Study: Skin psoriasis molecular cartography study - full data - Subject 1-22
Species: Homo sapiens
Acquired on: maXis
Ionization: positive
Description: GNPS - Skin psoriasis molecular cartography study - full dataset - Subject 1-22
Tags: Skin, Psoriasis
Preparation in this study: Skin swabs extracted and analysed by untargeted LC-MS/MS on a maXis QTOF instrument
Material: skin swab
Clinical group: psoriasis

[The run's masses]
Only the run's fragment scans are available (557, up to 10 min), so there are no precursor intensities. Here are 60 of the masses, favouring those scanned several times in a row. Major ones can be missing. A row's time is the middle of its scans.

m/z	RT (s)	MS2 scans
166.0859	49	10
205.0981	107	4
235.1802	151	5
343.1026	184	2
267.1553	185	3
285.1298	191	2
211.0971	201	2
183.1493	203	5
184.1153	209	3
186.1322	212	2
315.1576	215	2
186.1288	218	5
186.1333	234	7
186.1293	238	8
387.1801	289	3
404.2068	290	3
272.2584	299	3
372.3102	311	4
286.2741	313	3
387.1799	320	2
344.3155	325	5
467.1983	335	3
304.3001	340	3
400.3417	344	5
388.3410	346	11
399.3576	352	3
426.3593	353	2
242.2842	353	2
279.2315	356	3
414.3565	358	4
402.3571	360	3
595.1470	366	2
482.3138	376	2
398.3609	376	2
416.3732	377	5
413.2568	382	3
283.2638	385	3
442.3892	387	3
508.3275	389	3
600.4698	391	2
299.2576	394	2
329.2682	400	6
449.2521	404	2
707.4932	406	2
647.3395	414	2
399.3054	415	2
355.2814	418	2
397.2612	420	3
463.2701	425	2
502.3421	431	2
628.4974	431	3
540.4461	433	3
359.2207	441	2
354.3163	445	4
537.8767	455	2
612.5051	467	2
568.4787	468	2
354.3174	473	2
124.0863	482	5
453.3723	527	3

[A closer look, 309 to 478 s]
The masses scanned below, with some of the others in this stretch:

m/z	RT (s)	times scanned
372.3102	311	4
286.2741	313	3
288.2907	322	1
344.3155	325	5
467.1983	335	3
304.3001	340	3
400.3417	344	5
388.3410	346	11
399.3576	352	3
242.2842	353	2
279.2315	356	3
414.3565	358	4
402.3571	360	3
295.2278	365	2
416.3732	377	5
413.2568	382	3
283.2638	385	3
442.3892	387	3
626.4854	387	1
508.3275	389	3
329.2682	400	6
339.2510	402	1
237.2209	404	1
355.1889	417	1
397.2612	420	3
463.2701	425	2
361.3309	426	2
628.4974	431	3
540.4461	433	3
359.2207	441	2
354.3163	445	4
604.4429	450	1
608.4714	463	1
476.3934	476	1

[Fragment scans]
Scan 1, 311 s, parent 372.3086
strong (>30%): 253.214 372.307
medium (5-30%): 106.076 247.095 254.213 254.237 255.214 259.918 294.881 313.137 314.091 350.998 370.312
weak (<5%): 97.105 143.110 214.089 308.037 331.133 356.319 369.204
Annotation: Best ion formula, uncertain: C21H42NO4+. This scan alone may not settle the call.
Fragment ions: m/z 372.307 precursor | m/z 254.213 C15H28NO2+ | m/z 253.214 C16H29O2+

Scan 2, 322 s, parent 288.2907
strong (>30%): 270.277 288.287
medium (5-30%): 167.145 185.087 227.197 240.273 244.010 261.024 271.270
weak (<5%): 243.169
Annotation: Best ion formula, uncertain: C17H38NO2+.

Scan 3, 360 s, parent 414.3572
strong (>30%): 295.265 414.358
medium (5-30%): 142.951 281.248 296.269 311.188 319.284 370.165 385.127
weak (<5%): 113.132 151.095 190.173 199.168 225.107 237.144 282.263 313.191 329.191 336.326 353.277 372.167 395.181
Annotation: Best ion formula, uncertain: C24H48NO4+.
Fragment ions: m/z 414.358 precursor | m/z 336.326 C22H42NO+ (C2H6O3 lost) | m/z 319.284 C18H39O4+ (C6H9N lost) | m/z 295.265 C19H35O2+ | m/z 281.248 C18H33O2+ | m/z 199.168 C12H23O2+ | m/z 151.095 C6H15O4+ | m/z 113.132 C8H17+

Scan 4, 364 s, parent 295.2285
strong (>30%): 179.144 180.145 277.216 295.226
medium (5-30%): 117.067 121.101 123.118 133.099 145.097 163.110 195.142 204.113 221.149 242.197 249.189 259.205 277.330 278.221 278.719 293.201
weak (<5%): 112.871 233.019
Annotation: The ion is C18H31O3+.

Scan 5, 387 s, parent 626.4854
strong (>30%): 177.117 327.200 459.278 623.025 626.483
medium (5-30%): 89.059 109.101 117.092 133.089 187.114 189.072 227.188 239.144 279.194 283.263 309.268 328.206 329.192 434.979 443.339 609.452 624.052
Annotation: Fragments with one fitting formula: 117.092 C6H13O2+, 109.101 C8H13+, 89.059 C4H9O2+. Possible markers: 89.059 (polyethylene glycol unit).

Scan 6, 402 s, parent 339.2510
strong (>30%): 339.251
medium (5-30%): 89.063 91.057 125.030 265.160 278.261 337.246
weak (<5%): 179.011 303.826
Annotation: Best ion formula, uncertain: C18H36NaO4+. This scan alone may not settle the call.

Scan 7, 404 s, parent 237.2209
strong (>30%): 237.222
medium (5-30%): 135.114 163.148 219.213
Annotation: The ion is C16H29O+. May be an in-source fragment.

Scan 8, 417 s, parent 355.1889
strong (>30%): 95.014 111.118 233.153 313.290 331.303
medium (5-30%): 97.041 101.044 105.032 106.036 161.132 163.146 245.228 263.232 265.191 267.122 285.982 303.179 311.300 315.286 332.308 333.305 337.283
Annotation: Fragments with one fitting formula: 161.132 C12H17+, 111.118 C8H15+, 95.014 C5H3O2+.

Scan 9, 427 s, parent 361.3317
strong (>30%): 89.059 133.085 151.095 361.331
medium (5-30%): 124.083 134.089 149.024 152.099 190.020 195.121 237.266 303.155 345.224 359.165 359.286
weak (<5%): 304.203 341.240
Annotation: Best ion formula, uncertain: C21H45O4+. This scan alone may not settle the call.

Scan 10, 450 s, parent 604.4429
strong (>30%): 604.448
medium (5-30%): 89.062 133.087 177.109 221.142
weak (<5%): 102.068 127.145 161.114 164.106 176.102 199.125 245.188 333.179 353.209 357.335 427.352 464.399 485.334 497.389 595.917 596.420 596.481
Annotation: Best ion formula, uncertain: C30H63NNaO9+. This ion alone may not settle the call.

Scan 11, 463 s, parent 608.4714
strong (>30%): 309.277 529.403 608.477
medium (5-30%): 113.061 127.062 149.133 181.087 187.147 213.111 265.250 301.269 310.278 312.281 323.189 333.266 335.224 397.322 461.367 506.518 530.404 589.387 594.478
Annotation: Fragments with one fitting formula: 149.133 C11H17+, 113.061 C6H9O2+.

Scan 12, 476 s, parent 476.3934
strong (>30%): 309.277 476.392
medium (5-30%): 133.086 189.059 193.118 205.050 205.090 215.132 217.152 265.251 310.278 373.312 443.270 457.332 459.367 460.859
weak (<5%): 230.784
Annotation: Ion C26H54NO6+, likely [M+NH4]+ of C26H50O6; structure open. Much of the strong signal is not assigned to this ion.

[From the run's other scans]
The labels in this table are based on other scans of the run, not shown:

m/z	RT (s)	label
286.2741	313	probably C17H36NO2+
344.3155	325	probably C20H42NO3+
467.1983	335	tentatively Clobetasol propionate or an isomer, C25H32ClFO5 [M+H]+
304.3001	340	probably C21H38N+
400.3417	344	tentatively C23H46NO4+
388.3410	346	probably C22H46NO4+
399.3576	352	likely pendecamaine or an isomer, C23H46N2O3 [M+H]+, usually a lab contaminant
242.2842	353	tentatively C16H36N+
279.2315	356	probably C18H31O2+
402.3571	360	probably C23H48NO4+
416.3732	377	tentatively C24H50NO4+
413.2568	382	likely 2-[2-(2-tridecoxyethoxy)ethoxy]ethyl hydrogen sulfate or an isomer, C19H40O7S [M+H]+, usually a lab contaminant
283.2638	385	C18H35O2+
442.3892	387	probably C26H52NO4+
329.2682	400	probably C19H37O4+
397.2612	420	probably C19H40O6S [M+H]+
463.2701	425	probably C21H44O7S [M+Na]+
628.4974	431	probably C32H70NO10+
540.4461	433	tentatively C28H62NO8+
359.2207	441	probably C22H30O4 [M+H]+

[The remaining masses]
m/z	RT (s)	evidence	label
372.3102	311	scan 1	tentatively C21H42NO4+
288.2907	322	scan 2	tentatively C17H38NO2+
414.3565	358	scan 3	tentatively C24H48NO4+
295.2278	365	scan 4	probably C18H31O3+
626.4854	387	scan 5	no label
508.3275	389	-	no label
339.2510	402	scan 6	tentatively C18H36NaO4+
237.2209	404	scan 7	probably C16H29O+
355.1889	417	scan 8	no label
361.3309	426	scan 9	tentatively C21H45O4+
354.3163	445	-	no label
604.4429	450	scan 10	tentatively C30H63NNaO9+
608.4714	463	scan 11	no label
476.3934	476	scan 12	probably C26H50O6 [M+NH4]+ (the spectrum may be mixed)